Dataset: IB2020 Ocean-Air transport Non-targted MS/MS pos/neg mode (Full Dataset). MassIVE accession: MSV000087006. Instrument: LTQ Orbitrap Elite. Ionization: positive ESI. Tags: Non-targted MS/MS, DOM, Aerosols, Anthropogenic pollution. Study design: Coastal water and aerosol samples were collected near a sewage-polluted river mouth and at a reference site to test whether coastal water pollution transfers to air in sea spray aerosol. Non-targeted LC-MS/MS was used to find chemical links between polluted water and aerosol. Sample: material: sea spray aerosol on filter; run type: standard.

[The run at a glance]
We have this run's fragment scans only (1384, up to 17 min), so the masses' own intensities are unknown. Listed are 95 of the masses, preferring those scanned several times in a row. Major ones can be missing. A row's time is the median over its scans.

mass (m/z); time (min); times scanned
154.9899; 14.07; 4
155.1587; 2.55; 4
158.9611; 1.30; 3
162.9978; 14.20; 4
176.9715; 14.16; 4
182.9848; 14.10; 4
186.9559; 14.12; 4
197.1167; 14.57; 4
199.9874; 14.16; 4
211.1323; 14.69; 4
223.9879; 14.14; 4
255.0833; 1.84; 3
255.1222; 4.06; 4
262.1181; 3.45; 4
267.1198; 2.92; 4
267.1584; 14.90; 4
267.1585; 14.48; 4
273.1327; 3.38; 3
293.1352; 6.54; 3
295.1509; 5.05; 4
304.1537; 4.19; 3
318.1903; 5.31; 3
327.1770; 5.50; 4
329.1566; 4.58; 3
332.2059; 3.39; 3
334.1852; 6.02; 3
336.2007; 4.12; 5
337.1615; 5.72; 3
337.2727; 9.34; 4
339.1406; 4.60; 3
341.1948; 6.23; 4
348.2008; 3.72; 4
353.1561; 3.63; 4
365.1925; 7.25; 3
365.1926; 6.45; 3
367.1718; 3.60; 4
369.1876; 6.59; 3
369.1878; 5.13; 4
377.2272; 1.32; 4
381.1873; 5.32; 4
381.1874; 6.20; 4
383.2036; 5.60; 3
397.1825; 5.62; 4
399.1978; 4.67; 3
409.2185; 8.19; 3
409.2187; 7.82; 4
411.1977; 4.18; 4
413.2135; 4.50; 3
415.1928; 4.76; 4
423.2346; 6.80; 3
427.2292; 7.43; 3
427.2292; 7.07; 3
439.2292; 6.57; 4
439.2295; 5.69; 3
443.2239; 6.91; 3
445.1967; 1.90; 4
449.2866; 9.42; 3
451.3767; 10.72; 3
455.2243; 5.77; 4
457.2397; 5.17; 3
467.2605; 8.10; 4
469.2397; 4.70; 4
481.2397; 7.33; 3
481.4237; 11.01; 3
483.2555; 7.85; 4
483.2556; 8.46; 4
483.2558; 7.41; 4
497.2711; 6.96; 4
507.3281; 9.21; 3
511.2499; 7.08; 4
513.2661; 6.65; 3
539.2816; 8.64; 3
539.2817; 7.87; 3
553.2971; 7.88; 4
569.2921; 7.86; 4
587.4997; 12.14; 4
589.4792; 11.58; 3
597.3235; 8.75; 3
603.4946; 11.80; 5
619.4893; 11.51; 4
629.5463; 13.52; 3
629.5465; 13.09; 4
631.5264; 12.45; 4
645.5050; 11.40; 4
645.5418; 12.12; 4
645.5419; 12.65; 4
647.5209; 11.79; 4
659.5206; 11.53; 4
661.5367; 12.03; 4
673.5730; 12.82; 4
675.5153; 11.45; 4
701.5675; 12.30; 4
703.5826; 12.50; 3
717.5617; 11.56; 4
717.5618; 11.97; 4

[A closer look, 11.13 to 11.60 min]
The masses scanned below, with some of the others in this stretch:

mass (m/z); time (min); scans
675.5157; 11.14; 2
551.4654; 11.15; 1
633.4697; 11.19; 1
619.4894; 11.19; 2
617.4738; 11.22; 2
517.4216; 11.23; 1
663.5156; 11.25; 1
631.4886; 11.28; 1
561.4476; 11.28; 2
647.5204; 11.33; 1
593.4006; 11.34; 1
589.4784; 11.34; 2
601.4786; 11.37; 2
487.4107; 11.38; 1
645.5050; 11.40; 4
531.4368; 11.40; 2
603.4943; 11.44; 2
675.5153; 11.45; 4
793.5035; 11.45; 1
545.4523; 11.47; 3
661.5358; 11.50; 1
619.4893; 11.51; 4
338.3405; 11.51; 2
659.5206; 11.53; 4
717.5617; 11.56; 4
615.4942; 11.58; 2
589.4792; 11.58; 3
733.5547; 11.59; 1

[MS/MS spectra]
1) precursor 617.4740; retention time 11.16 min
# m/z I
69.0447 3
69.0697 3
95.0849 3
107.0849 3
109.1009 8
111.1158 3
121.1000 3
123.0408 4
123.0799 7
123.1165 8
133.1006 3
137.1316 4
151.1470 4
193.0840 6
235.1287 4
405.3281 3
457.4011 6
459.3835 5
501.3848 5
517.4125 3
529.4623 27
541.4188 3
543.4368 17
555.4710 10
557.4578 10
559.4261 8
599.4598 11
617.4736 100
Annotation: Likely formula C36H66O6 ([M+Na]+, ion C36H66NaO6+). Estimated probability 0.88.
Annotated peaks: 617.4736: C36H66NaO6+ precursor | 599.4598: C36H64NaO5+ loss of H2O | 557.4578: C36H61O4+ | 555.4710: C35H64NaO3+ loss of CH2O3 | 541.4188: C33H58NaO4+ loss of C3H8O2 | 529.4623: C35H61O3+ | 459.3835: C30H51O3+ | 235.1287: C12H20NaO3+ | 151.1470: C11H19+ | 137.1316: C10H17+ | 133.1006: C10H13+ | 123.1165: C9H15+ | 121.1000: C9H13+ | 111.1158: C8H15+ | 109.1009: C8H13+ | 107.0849: C8H11+ | 95.0849: C7H11+ | 69.0697: C5H9+

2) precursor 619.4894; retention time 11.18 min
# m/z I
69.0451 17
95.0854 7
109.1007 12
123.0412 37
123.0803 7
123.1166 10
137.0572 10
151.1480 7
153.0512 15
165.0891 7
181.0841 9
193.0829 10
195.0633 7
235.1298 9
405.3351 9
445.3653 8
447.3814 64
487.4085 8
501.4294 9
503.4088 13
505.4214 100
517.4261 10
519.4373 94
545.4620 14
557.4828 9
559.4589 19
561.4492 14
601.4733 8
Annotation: Small ions: 151.1480 C11H19+, 123.1166 C9H15+, 109.1007 C8H13+, 95.0854 C7H11+, 69.0451 C3H5N2+. Formula: undetermined. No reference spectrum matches.

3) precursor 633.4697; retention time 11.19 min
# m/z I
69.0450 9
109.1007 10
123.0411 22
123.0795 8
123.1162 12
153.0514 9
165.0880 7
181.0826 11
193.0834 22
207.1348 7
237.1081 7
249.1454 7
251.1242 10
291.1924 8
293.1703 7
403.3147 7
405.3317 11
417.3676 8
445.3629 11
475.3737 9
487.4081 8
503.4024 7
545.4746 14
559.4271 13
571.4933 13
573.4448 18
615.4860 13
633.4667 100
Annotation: Mass differences fit C2H4O2 to 573.4448, C6H10O4 to 487.4081. Small ions: 123.1162 C9H15+, 109.1007 C8H13+, 69.0450 C3H5N2+. Formula: undetermined. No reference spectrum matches.

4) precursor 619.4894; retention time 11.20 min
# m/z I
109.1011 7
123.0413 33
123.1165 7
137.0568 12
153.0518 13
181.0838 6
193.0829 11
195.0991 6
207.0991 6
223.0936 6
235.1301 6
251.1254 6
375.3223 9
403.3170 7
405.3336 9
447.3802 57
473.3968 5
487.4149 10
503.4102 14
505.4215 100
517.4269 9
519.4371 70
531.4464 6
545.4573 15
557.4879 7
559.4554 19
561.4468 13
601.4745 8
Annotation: Small ions: 123.1165 C9H15+, 109.1011 C8H13+. Formula: undetermined. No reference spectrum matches.

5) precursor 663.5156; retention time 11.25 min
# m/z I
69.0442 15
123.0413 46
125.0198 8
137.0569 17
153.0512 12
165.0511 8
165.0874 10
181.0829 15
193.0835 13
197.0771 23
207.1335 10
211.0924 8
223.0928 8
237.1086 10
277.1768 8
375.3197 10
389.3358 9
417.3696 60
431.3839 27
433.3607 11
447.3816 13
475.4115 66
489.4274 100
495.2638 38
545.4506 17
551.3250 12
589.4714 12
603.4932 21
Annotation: Best ion formula, uncertain: C38H72NaO7+. This ion alone may not settle the call. Estimated probability 0.67.
Annotated peaks: 603.4932: C36H68NaO5+ loss of C2H4O2 | 433.3607: C26H50NaO3+ | 389.3358: C24H46NaO2+ | 375.3197: C23H44NaO2+ | 237.1086: C11H18NaO4+ | 223.0928: C10H16NaO4+ | 211.0924: C9H16NaO4+ | 207.1335: C11H20NaO2+ | 197.0771: C8H14NaO4+ | 193.0835: C9H14NaO3+ | 181.0829: C8H14NaO3+ | 165.0874: C8H14NaO2+ | 165.0511: C7H10NaO3+ | 153.0512: C6H10NaO3+ | 137.0569: C6H10NaO2+ | 125.0198: C4H6NaO3+

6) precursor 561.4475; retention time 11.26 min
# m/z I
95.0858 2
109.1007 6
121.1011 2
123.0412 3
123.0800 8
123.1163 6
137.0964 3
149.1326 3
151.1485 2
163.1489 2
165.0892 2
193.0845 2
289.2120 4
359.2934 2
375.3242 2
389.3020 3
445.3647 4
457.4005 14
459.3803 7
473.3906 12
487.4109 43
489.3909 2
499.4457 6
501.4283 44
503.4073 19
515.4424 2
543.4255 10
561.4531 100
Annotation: Mass differences fit C2H4O2 to 501.4283. Small ions: 151.1485 C11H19+, 149.1326 C11H17+, 137.0964 C9H13O+, 123.1163 C9H15+, 121.1011 C9H13+, 109.1007 C8H13+. Tentative formulas, best first: C30H61N2O7+, score 0.39. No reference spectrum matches.

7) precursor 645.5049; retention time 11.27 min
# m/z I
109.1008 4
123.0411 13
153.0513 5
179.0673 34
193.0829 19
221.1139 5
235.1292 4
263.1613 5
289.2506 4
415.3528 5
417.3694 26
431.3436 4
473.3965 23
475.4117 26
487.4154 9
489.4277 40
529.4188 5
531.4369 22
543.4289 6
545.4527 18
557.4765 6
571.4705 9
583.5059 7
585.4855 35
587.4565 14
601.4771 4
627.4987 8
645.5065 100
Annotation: Best ion formula, uncertain: C38H70NaO6+. Estimated probability 0.72.
Annotated peaks: 645.5065: C38H70NaO6+ precursor | 627.4987: C38H68NaO5+ loss of H2O | 583.5059: C37H68NaO3+ loss of CH2O3 | 557.4765: C33H65O6+ loss of C5H5Na | 529.4188: C32H58NaO4+ loss of C6H12O2 | 487.4154: C32H55O3+ | 263.1613: C14H24NaO3+ | 235.1292: C12H20NaO3+ | 221.1139: C11H18NaO3+ | 193.0829: C9H14NaO3+ | 179.0673: C8H12NaO3+ | 153.0513: C6H10NaO3+ | 109.1008: C8H13+

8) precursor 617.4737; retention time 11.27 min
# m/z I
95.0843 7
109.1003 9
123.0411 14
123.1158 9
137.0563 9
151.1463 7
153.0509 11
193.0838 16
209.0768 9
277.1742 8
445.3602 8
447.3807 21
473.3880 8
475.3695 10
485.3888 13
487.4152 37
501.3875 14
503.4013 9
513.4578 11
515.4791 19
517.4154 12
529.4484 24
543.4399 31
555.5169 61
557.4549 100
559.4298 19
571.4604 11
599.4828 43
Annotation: Likely formula C36H66O6 ([M+Na]+, ion C36H66NaO6+). A better scan would help confirm this. Estimated probability 0.83.
Annotated peaks: 529.4484: C31H61O6+ loss of C5H5Na | 501.3875: C30H54NaO4+ loss of C6H12O2 | 487.4152: C32H55O3+ | 209.0768: C9H14NaO4+ | 193.0838: C9H14NaO3+ | 153.0509: C6H10NaO3+ | 137.0563: C6H10NaO2+ | 123.1158: C9H15+ | 109.1003: C8H13+ | 95.0843: C7H11+

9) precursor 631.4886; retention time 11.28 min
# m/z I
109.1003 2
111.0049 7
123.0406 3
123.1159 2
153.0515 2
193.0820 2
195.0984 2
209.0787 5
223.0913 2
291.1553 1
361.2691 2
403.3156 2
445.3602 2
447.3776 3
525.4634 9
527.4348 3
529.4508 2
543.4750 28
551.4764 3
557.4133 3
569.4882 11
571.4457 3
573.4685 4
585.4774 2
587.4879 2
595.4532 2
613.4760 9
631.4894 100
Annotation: Likely formula C37H68O6 ([M+Na]+, ion C37H68NaO6+). Estimated probability 0.76.
Annotated peaks: 631.4894: C37H68NaO6+ precursor | 613.4760: C37H66NaO5+ loss of H2O | 569.4882: C36H66NaO3+ loss of CH2O3 | 557.4133: C33H58NaO5+ loss of C4H10O | 551.4764: C36H64NaO2+ loss of CH4O4 | 447.3776: C27H52NaO3+ loss of C10H16O3 | 403.3156: C24H44NaO3+ | 361.2691: C21H38NaO3+ | 291.1553: C15H24NaO4+ | 195.0984: C9H16NaO3+ | 193.0820: C9H14NaO3+ | 153.0515: C6H10NaO3+ | 123.1159: C9H15+ | 111.0049: C3H4NaO3+ | 109.1003: C8H13+

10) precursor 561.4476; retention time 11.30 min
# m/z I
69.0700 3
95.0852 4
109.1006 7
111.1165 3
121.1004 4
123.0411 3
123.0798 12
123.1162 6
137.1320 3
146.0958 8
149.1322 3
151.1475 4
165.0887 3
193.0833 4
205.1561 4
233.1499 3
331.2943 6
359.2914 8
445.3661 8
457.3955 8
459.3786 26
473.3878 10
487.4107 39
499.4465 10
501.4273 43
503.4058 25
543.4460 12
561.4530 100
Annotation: Mass differences fit C2H4O2 to 501.4273. Small ions: 151.1475 C11H19+, 149.1322 C11H17+, 146.0958 C10H12N+, 137.1320 C10H17+, 123.1162 C9H15+, 121.1004 C9H13+, 111.1165 C8H15+, 109.1006 C8H13+, 95.0852 C7H11+, 69.0700 C5H9+. Tentative formulas, best first: C30H61N2O7+, score 0.10. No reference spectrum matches.

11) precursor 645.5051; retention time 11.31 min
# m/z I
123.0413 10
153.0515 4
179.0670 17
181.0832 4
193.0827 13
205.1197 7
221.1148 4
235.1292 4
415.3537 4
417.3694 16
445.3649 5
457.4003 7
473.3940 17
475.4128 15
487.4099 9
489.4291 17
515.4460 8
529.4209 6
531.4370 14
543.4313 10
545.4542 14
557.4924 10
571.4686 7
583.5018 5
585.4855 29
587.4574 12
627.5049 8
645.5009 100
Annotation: Best ion formula, uncertain: C38H70NaO6+. Estimated probability 0.72.
Annotated peaks: 645.5009: C38H70NaO6+ precursor | 583.5018: C37H68NaO3+ loss of CH2O3 | 529.4209: C32H58NaO4+ loss of C6H12O2 | 515.4460: C34H59O3+ | 235.1292: C12H20NaO3+ | 205.1197: C11H18NaO2+ | 193.0827: C9H14NaO3+ | 181.0832: C8H14NaO3+ | 179.0670: C8H12NaO3+ | 153.0515: C6H10NaO3+

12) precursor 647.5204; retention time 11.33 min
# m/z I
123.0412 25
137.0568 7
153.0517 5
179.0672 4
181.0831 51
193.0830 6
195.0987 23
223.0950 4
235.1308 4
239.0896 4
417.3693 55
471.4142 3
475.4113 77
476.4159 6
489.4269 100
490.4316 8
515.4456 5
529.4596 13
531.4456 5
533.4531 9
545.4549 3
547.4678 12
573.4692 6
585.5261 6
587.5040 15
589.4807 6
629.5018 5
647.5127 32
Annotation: Likely formula C38H72O6 ([M+Na]+, ion C38H72NaO6+). Estimated probability 0.78.
Annotated peaks: 647.5127: C38H72NaO6+ precursor | 587.5040: C38H67O4+ | 515.4456: C32H60NaO3+ loss of C6H12O3 | 195.0987: C9H16NaO3+ | 193.0830: C9H14NaO3+ | 181.0831: C8H14NaO3+ | 179.0672: C8H12NaO3+ | 153.0517: C6H10NaO3+ | 137.0568: C6H10NaO2+

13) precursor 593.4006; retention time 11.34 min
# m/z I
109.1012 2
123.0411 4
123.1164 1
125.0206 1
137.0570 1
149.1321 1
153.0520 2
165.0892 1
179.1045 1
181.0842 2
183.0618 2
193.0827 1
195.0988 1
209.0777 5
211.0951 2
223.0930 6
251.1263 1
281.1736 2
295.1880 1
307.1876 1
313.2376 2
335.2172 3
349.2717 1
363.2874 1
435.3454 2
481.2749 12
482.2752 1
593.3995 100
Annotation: Best ion formula, uncertain: C32H58NaO8+. Estimated probability 0.69.
Annotated peaks: 593.3995: C32H58NaO8+ precursor | 481.2749: C24H42NaO8+ loss of C8H16 | 335.2172: C18H32NaO4+ | 313.2376: C18H33O4+ | 223.0930: C10H16NaO4+ | 211.0951: C11H15O4+ | 209.0777: C9H14NaO4+ | 195.0988: C9H16NaO3+ | 193.0827: C9H14NaO3+ | 183.0618: C7H12NaO4+ | 179.1045: C9H16NaO2+ | 153.0520: C6H10NaO3+ | 149.1321: C11H17+ | 137.0570: C6H10NaO2+ | 125.0206: C4H6NaO3+ | 123.1164: C9H15+ | 109.1012: C8H13+

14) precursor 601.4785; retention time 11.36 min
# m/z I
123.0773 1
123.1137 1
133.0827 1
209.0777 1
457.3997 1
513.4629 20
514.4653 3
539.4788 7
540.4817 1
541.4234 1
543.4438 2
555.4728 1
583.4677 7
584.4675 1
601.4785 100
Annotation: Best ion formula, uncertain: C36H66NaO5+. Estimated probability 0.51.
Annotated peaks: 601.4785: C36H66NaO5+ precursor | 583.4677: C36H64NaO4+ loss of H2O | 555.4728: C35H64NaO3+ loss of CH2O2 | 541.4234: C33H58NaO4+ loss of C3H8O | 539.4788: C35H64NaO2+ loss of CH2O3 | 209.0777: C9H14NaO4+

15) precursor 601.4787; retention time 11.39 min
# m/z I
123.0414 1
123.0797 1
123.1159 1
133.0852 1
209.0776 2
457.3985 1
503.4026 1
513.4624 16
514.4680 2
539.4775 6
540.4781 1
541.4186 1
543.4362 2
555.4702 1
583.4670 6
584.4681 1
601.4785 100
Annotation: Best ion formula, uncertain: C36H66NaO5+. Estimated probability 0.51.
Annotated peaks: 601.4785: C36H66NaO5+ precursor | 583.4670: C36H64NaO4+ loss of H2O | 555.4702: C35H64NaO3+ loss of CH2O2 | 541.4186: C33H58NaO4+ loss of C3H8O | 539.4775: C35H64NaO2+ loss of CH2O3 | 209.0776: C9H14NaO4+

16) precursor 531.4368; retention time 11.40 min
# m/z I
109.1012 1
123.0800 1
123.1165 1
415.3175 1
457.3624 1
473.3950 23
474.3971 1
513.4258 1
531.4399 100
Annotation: Tentative formulas, best first: C29H59N2O6+, score 0.78; C32H60NaO4+, score 0.14. The first would be C29H58N2O6 as [M+H]+. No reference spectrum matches.

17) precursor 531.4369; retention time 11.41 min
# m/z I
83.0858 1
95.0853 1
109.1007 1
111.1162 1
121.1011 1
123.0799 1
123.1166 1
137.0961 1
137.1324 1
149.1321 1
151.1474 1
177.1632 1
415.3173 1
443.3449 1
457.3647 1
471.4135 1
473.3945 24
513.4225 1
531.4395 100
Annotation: Tentative formulas, best first: C29H59N2O6+, score 0.70. The first would be C29H58N2O6 as [M+H]+. Assuming C29H59N2O6+: peaks explained: 473.3945 C26H53N2O5+, 123.1166 C9H15+, 109.1007 C8H13+. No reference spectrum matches.

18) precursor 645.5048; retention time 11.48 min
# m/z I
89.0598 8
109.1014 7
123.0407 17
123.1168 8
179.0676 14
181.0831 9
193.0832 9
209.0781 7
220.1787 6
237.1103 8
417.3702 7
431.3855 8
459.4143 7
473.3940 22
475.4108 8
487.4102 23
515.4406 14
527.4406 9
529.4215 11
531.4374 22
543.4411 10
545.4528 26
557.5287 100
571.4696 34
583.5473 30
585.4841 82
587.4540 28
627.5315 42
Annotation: Best ion formula, uncertain: C38H70NaO6+. A better scan would help confirm this. Estimated probability 0.68.
Annotated peaks: 585.4841: C36H66NaO4+ loss of C2H4O2 | 543.4411: C35H59O4+ | 529.4215: C32H58NaO4+ loss of C6H12O2 | 459.4143: C29H56NaO2+ loss of C9H14O4 | 209.0781: C9H14NaO4+ | 193.0832: C9H14NaO3+ | 181.0831: C8H14NaO3+ | 179.0676: C8H12NaO3+ | 123.1168: C9H15+ | 109.1014: C8H13+

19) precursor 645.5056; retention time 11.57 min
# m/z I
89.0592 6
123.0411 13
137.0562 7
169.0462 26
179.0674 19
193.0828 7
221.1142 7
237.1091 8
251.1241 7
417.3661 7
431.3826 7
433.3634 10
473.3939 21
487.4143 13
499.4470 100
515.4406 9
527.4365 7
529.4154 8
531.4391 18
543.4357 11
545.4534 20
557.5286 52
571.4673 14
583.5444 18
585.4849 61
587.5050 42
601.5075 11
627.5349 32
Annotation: Mass differences fit C2H4O2 to 585.4849, C6H10O4 to 499.4470. Small ions: 89.0592 C4H9O2+. Tentative formulas, best first: C38H70NaO6+, score 0.08. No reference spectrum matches.

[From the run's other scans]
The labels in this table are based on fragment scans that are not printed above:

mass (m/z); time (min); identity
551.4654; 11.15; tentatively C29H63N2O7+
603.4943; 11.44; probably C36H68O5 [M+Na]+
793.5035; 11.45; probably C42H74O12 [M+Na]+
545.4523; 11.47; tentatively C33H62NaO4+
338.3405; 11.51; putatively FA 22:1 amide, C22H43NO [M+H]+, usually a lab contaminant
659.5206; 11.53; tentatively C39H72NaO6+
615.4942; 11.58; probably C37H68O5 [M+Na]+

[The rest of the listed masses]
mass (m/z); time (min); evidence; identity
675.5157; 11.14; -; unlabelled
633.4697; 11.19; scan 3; unlabelled
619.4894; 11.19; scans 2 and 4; unlabelled
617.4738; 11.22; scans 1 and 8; probably C36H66O6 [M+Na]+
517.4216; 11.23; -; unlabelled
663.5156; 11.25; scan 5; tentatively C38H72NaO7+
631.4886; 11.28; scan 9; probably C37H68O6 [M+Na]+
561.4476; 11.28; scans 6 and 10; unlabelled
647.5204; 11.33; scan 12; probably C38H72O6 [M+Na]+
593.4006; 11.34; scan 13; tentatively C32H58NaO8+
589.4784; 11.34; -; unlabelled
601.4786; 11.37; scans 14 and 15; tentatively C36H66NaO5+
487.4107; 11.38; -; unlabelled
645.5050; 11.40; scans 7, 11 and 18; tentatively C38H70NaO6+
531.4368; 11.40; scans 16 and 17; unlabelled
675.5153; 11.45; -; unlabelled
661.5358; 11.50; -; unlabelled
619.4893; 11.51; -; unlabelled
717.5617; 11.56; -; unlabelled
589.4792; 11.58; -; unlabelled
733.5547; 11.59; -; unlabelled